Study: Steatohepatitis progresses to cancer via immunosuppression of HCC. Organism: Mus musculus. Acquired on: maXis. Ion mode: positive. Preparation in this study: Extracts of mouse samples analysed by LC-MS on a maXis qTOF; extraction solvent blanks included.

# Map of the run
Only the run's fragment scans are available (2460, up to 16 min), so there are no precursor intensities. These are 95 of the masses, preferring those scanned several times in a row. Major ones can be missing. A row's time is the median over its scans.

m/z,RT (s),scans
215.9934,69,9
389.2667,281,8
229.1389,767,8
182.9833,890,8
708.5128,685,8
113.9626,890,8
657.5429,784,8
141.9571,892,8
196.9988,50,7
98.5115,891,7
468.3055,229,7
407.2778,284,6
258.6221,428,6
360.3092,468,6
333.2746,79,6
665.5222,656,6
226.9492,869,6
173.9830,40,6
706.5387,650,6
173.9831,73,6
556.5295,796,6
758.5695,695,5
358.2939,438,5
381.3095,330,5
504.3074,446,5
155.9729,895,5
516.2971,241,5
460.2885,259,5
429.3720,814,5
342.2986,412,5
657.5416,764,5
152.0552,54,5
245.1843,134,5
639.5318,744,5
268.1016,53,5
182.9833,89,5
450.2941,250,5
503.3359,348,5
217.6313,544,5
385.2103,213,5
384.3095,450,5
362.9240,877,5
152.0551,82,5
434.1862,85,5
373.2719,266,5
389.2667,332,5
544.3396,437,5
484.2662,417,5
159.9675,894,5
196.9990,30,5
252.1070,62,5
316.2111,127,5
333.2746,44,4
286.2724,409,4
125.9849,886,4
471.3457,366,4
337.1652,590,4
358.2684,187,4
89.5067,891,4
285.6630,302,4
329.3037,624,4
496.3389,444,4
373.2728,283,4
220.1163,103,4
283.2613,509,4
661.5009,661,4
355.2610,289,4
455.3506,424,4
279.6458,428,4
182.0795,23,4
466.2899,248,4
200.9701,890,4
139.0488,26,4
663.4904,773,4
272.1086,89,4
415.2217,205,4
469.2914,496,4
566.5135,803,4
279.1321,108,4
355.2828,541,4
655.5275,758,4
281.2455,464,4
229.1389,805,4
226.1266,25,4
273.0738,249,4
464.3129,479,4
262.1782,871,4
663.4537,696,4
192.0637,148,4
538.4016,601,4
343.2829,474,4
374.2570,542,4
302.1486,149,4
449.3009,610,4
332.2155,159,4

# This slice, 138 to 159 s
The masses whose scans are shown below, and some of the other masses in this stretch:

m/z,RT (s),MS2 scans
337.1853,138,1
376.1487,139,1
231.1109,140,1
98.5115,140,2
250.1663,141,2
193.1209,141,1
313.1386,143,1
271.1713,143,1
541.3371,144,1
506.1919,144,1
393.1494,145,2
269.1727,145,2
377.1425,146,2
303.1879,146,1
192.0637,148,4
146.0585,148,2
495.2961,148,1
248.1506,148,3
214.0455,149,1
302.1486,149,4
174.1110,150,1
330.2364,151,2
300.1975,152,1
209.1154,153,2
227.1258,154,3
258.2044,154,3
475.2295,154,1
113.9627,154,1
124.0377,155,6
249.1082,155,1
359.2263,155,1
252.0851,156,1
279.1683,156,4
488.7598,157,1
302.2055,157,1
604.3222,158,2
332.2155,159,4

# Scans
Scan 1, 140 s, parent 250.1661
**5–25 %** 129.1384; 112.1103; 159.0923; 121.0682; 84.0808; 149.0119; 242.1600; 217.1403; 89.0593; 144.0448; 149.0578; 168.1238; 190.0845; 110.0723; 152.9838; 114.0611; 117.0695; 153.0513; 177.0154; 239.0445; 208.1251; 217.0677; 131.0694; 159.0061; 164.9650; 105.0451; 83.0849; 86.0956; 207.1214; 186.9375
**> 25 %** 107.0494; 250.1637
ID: Small ions: 129.1384 C7H17N2+, 112.1103 C7H14N+, 89.0593 C4H9O2+, 86.0956 C5H12N+, 84.0808 C5H10N+, 83.0849 C6H11+.

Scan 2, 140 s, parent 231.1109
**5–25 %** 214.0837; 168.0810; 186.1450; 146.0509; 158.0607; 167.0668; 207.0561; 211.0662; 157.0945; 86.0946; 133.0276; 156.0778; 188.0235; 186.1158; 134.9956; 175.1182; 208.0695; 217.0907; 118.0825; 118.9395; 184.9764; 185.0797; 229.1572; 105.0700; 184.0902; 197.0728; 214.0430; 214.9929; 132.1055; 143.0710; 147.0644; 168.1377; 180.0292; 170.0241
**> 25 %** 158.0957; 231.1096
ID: The ion is C13H15N2O2+. This scan alone may not settle the call.

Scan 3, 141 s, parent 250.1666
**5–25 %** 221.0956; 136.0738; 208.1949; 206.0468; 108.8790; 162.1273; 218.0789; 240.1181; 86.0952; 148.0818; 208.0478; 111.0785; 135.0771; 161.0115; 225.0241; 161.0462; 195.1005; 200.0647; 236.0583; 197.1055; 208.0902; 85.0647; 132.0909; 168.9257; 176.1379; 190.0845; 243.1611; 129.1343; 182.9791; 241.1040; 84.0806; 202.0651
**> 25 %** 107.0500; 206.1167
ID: Small ions: 86.0952 C5H12N+, 84.0806 C5H10N+.

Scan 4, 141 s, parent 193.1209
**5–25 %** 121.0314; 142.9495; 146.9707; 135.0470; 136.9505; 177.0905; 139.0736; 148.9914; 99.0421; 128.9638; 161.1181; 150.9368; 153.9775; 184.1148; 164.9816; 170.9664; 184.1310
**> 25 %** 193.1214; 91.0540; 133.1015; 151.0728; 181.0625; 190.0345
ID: Ion formula probably C12H17O2+.

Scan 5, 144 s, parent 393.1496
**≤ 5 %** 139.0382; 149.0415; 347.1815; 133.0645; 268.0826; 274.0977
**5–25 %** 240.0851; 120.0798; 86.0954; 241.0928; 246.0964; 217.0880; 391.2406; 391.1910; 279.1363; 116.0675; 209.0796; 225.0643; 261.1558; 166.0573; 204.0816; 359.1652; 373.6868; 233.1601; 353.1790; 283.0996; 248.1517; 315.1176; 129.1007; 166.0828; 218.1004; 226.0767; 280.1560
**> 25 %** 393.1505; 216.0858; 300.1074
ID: Ion formula probably C16H21N6O6+. This scan alone may not settle the call.
Structure candidates for C16H20N6O6 [M+H]+, most likely first: COC(=O)NC(C(=O)OC)C(O)Cc1c(C)nc2n(C)c3nc[nH]c3c(=O)n12 0.24; other 0.76
Annotated peaks: 393.1505 C16H21N6O6+ (precursor); 315.1176 C14H15N6O3+; 300.1074 C14H14N5O3+; 283.0996 C11H15N4O5+; 225.0643 C13H9N2O2+; 139.0382 C7H7O3+; 133.0645 C9H9O+; 129.1007 C6H13N2O+; 120.0798 C8H10N+; 86.0954 C5H12N+

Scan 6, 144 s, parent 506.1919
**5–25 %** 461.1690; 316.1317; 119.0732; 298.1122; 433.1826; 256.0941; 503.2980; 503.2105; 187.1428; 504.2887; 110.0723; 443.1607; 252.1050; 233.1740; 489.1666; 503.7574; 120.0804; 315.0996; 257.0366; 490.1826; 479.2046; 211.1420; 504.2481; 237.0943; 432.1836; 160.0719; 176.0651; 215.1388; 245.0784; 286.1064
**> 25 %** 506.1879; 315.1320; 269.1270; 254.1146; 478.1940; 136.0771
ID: C27H28N3O7+; most likely C27H27N3O7 as [M+H]+. No structure assigned. Class: Carboxylic acids and derivatives. This scan alone may not settle the call.
Structure candidates for C27H27N3O7 [M+H]+, most likely first: NC1Cc2ccc(O)c(c2)Oc2ccc(cc2)CC(C(=O)O)NC(=O)C(Cc2ccc(O)cc2)NC1=O (in silico) 0.12; other 0.88
Annotated peaks: 506.1879 C27H28N3O7+ (precursor); 478.1940 C26H28N3O6+; 461.1690 C26H25N2O6+; 316.1317 C21H18NO2+; 315.1320 C17H19N2O4+; 315.0996 C21H15O3+; 286.1064 C16H16NO4+; 269.1270 C16H17N2O2+; 256.0941 C15H14NO3+; 254.1146 C16H16NO2+; 252.1050 C9H18NO7+; 245.0784 C14H13O4+; 237.0943 C9H17O7+; 215.1388 C10H19N2O3+; 211.1420 C11H19N2O2+; 187.1428 C9H19N2O2+; 176.0651 C5H10N3O4+; 120.0804 C8H10N+

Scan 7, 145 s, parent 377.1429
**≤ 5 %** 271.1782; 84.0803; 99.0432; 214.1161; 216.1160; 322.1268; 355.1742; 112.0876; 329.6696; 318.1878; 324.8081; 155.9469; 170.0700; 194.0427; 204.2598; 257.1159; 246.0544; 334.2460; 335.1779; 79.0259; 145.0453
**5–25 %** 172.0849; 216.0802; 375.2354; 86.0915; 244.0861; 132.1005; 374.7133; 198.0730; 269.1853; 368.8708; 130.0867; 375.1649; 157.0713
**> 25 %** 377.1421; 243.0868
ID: Tentatively Riboflavin, Cc1cc2nc3c(=O)[nH]c(=O)nc-3n(CC(O)C(O)C(O)CO)c2cc1C (C17H20N4O6, [M+H]+). Class: Pteridines and derivatives.
Structure candidates for C17H20N4O6 [M+H]+, most likely first: Riboflavin, Cc1cc2nc3c(=O)[nH]c(=O)nc-3n(CC(O)C(O)C(O)CO)c2cc1C 0.58; Cc1ccc2c(nc3c(=O)[nH]c(=O)nc-3n2CC(O)C(O)C(O)CO)c1C 0.09; other 0.33
Annotated peaks: 377.1421 C17H21N4O6+ (precursor); 322.1268 C16H20NO6+; 244.0861 C16H10N3+; 243.0868 C12H11N4O2+; 216.0802 C16H10N+; 214.1161 C9H16N3O3+; 194.0427 C9H8NO4+; 172.0849 C10H10N3+; 170.0700 C10H8N3+; 157.0713 C5H9N4O2+; 132.1005 C6H14NO2+; 99.0432 C5H7O2+; 84.0803 C5H10N+

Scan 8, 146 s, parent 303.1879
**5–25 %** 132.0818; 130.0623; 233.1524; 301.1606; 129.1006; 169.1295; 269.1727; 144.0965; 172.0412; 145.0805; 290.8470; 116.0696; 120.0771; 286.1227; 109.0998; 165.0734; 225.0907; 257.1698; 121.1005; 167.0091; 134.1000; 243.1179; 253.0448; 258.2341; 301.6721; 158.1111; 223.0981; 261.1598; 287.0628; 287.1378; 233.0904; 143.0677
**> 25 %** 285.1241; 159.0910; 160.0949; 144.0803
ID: Small ions: 144.0803 C10H10N+, 121.1005 C9H13+, 116.0696 C5H10NO2+.

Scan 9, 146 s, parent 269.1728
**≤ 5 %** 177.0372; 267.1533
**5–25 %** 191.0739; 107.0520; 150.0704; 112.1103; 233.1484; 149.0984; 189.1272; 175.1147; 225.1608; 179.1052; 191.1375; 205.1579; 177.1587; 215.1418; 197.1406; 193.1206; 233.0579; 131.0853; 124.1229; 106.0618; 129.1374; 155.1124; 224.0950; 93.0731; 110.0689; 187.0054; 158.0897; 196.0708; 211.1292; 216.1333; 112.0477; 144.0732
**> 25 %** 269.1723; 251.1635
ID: Precursor loses 3 H2O to 215.1418. Small ions: 129.1374 C7H17N2+, 112.1103 C7H14N+.

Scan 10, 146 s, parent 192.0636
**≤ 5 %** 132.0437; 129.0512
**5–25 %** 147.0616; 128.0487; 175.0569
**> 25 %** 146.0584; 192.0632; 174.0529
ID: Likely (2-oxo-2,3-dihydro-1H-indol-3-yl)acetic acid, O=C(O)CC1C(O)=Nc2ccccc21 (C10H9NO3, [M+H]+). Class: Indoles and derivatives.
Structure candidates for C10H9NO3 [M+H]+, most likely first: (2-oxo-2,3-dihydro-1H-indol-3-yl)acetic acid, O=C(O)CC1C(O)=Nc2ccccc21 0.78; 4-hydroxy-1,2-dihydroquinoline-2-carboxylic acid, O=C(O)C1C=C(O)c2ccccc2N1 0.03; other 0.19
Annotated peaks: 192.0632 C10H10NO3+ (precursor); 174.0529 C10H8NO2+; 146.0584 C9H8NO+; 132.0437 C8H6NO+ (*C1C(O)=Nc2ccccc21); 128.0487 C9H6N+

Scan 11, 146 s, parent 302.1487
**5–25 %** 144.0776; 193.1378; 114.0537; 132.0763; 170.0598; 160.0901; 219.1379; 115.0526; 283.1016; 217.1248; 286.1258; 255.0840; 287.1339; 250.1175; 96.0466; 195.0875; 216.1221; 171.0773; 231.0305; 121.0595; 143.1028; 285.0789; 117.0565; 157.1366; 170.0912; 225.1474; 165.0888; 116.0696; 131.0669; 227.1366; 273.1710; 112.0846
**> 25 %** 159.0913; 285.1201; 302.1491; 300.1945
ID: [M+H]+ of C16H19N3O3: trp-pro, NC(Cc1c[nH]c2ccccc12)C(=O)N1CCCC1C(=O)O, or an isomer much like it. Class: Carboxylic acids and derivatives.
Annotated peaks: 302.1491 C16H20N3O3+ (precursor); 285.1201 C16H17N2O3+; 250.1175 C12H16N3O3+; 219.1379 C14H19O2+; 170.0912 C7H12N3O2+; 170.0598 C11H8NO+; 165.0888 C10H13O2+; 159.0913 C10H11N2+; 132.0763 C4H10N3O2+; 121.0595 C3H9N2O3+; 116.0696 C5H10NO2+; 115.0526 C9H7+; 114.0537 C5H8NO2+; 112.0846 C5H10N3+

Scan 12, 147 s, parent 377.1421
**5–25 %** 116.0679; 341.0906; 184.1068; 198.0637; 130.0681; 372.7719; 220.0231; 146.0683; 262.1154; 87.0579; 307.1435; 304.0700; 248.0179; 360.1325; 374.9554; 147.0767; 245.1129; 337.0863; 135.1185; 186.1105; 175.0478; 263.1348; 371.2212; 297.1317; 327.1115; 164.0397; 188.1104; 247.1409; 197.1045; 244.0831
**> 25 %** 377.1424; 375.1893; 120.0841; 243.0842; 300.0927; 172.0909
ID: The ion is C17H21N4O6+. This scan alone may not settle the call.

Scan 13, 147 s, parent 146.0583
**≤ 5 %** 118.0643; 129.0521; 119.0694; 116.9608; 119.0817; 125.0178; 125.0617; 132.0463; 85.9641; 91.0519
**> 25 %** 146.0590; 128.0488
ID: Ion formula probably C9H8NO+. This scan alone may not settle the call.
Annotated peaks: 146.0590 C9H8NO+ (precursor); 128.0488 C9H6N+; 118.0643 C8H8N+

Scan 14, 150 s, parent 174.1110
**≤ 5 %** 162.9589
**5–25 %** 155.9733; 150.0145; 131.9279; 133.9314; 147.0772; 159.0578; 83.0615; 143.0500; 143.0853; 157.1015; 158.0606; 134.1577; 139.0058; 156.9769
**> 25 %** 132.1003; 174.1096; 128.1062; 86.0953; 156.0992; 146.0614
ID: C8H16NO3+; most likely C8H15NO3 as [M+H]+. No structure assigned. Class: Carboxylic acids and derivatives. This scan alone may not settle the call.
Structure candidates for C8H15NO3 [M+H]+, most likely first: N-acetyl-l-leucine, CC(=O)NC(CC(C)C)C(=O)O 0.46; N-Acetyl-allo-isoleucine, CCC(C)C(NC(C)=O)C(=O)O 0.09; N-acetyl-d-norleucine, CCCCC(NC(C)=O)C(=O)O 0.03; other 0.42
Annotated peaks: 174.1096 C8H16NO3+ (precursor); 156.0992 C8H14NO2+; 132.1003 C6H14NO2+; 128.1062 C7H14NO+; 86.0953 C5H12N+

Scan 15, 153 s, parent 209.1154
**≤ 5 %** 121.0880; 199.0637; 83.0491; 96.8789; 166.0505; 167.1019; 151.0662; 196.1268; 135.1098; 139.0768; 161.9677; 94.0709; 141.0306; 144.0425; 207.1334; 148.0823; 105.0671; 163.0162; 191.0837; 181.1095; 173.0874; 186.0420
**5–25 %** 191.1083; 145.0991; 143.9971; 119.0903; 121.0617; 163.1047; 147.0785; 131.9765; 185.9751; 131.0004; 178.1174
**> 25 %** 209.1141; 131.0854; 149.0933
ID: Ion formula probably C12H17O3+.

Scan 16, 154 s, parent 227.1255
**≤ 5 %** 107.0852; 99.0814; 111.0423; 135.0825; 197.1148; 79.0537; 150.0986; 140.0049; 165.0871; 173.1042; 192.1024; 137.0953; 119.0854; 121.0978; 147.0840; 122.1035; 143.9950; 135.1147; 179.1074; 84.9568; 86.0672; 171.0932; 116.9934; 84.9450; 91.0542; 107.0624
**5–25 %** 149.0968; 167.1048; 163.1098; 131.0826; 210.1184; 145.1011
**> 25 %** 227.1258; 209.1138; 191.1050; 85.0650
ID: Likely 12-hydroxyjasmonic acid, O=C(O)CC1CCC(=O)C1CC=CCCO or a close isomer (C12H18O4, [M+H]+).
Structure candidates for C12H18O4 [M+H]+, most likely first: 12-hydroxyjasmonic acid, O=C(O)CC1CCC(=O)C1CC=CCCO 0.46; 4'-hydroxyjasmonic acid, CC(O)C=CCC1C(=O)CCC1CC(=O)O 0.03; other 0.51
Annotated peaks: 227.1258 C12H19O4+ (precursor); 209.1138 C12H17O3+; 197.1148 C11H17O3+; 191.1050 C12H15O2+; 167.1048 C10H15O2+; 163.1098 C11H15O+; 145.1011 C11H13+; 111.0423 C6H7O2+; 107.0852 C8H11+; 85.0650 C5H9O+; 79.0537 C6H7+

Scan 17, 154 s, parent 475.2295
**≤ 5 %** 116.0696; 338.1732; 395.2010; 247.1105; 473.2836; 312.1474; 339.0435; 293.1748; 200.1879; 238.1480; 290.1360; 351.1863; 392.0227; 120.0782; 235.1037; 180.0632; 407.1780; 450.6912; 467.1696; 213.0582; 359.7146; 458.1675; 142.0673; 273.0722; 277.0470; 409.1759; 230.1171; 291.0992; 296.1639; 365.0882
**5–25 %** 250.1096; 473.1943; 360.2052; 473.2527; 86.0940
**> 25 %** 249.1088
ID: Comes out with scan 16, and together they fit one molecule, C12H18O4, as [M+H]+ there and [2M+Na]+ here. [2M+Na]+ of C12H18O4; a weak lead is 12-hydroxyjasmonic acid, O=C(O)CC1CCC(=O)C1CC=CCCO or something close to it. Another ion of the same compound would help confirm this.
Annotated peaks: 247.1105 C18H15O+

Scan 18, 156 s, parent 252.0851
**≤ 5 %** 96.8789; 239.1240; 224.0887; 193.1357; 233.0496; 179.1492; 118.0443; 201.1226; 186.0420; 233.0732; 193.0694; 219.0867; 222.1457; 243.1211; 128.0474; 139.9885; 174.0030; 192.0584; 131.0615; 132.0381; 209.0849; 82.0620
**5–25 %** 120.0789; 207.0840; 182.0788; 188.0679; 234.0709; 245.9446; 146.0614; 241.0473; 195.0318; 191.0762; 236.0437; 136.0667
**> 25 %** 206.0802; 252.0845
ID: Ion formula probably C12H14NO5+.
Annotated peaks: 252.0845 C12H14NO5+ (precursor); 224.0887 C11H14NO4+; 206.0802 C11H12NO3+; 188.0679 C11H10NO2+; 182.0788 C9H12NO3+; 120.0789 C8H10N+

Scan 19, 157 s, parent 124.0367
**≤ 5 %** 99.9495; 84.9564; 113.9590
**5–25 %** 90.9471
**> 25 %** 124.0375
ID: Reads as inorganic or metal-containing ion. This scan alone may not settle the call.

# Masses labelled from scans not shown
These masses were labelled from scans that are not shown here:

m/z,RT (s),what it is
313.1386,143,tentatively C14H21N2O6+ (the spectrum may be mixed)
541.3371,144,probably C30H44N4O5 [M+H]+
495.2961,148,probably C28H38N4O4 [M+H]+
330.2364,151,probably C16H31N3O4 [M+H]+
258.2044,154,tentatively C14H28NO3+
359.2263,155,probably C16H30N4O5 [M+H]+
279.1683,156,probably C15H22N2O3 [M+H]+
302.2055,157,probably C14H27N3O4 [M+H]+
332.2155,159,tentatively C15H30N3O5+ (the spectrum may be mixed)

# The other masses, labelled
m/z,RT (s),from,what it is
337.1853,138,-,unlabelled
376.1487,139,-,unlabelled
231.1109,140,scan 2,probably C13H15N2O2+
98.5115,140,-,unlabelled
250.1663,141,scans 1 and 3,unlabelled
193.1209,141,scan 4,tentatively C12H17O2+
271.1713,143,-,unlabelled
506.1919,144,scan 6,probably C27H27N3O7 [M+H]+
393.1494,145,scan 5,tentatively C16H21N6O6+
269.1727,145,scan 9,unlabelled
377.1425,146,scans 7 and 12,"tentatively Riboflavin, C17H20N4O6 [M+H]+"
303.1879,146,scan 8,unlabelled
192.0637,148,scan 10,"likely (2-oxo-2,3-dihydro-1H-indol-3-yl)acetic acid, C10H9NO3 [M+H]+"
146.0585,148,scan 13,tentatively C9H8NO+
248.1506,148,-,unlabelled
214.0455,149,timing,"probably [M+Na]+ of the molecule that gives 192.0637 (likely (2-oxo-2,3-dihydro-1H-indol-3-yl)acetic acid)"
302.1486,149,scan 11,"trp-pro or an isomer, C16H19N3O3 [M+H]+"
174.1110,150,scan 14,probably C8H15NO3 [M+H]+
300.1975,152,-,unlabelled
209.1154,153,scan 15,tentatively C12H17O3+
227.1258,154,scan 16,"likely 12-hydroxyjasmonic acid or an isomer, C12H18O4 [M+H]+"
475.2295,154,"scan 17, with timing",probably [2M+Na]+ of the molecule that gives 227.1258 (likely 12-hydroxyjasmonic acid or an isomer)
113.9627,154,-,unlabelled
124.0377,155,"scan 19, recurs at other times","probably an inorganic or metal-containing ion (perhaps background, or a peak's tail)"
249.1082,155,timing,probably [M+Na]+ of the molecule that gives 227.1258 (likely 12-hydroxyjasmonic acid or an isomer)
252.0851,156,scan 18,tentatively C12H14NO5+
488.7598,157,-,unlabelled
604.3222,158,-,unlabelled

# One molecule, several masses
- At 148 s, 2 masses probably come from one molecule, likely (2-oxo-2,3-dihydro-1H-indol-3-yl)acetic acid (C10H9NO3): 192.0637 [M+H]+ and 214.0455 [M+Na]+.
- At 154 s, 3 masses probably come from one molecule, likely 12-hydroxyjasmonic acid or an isomer (C12H18O4): 227.1258 [M+H]+, 249.1082 [M+Na]+ and 475.2295 [2M+Na]+.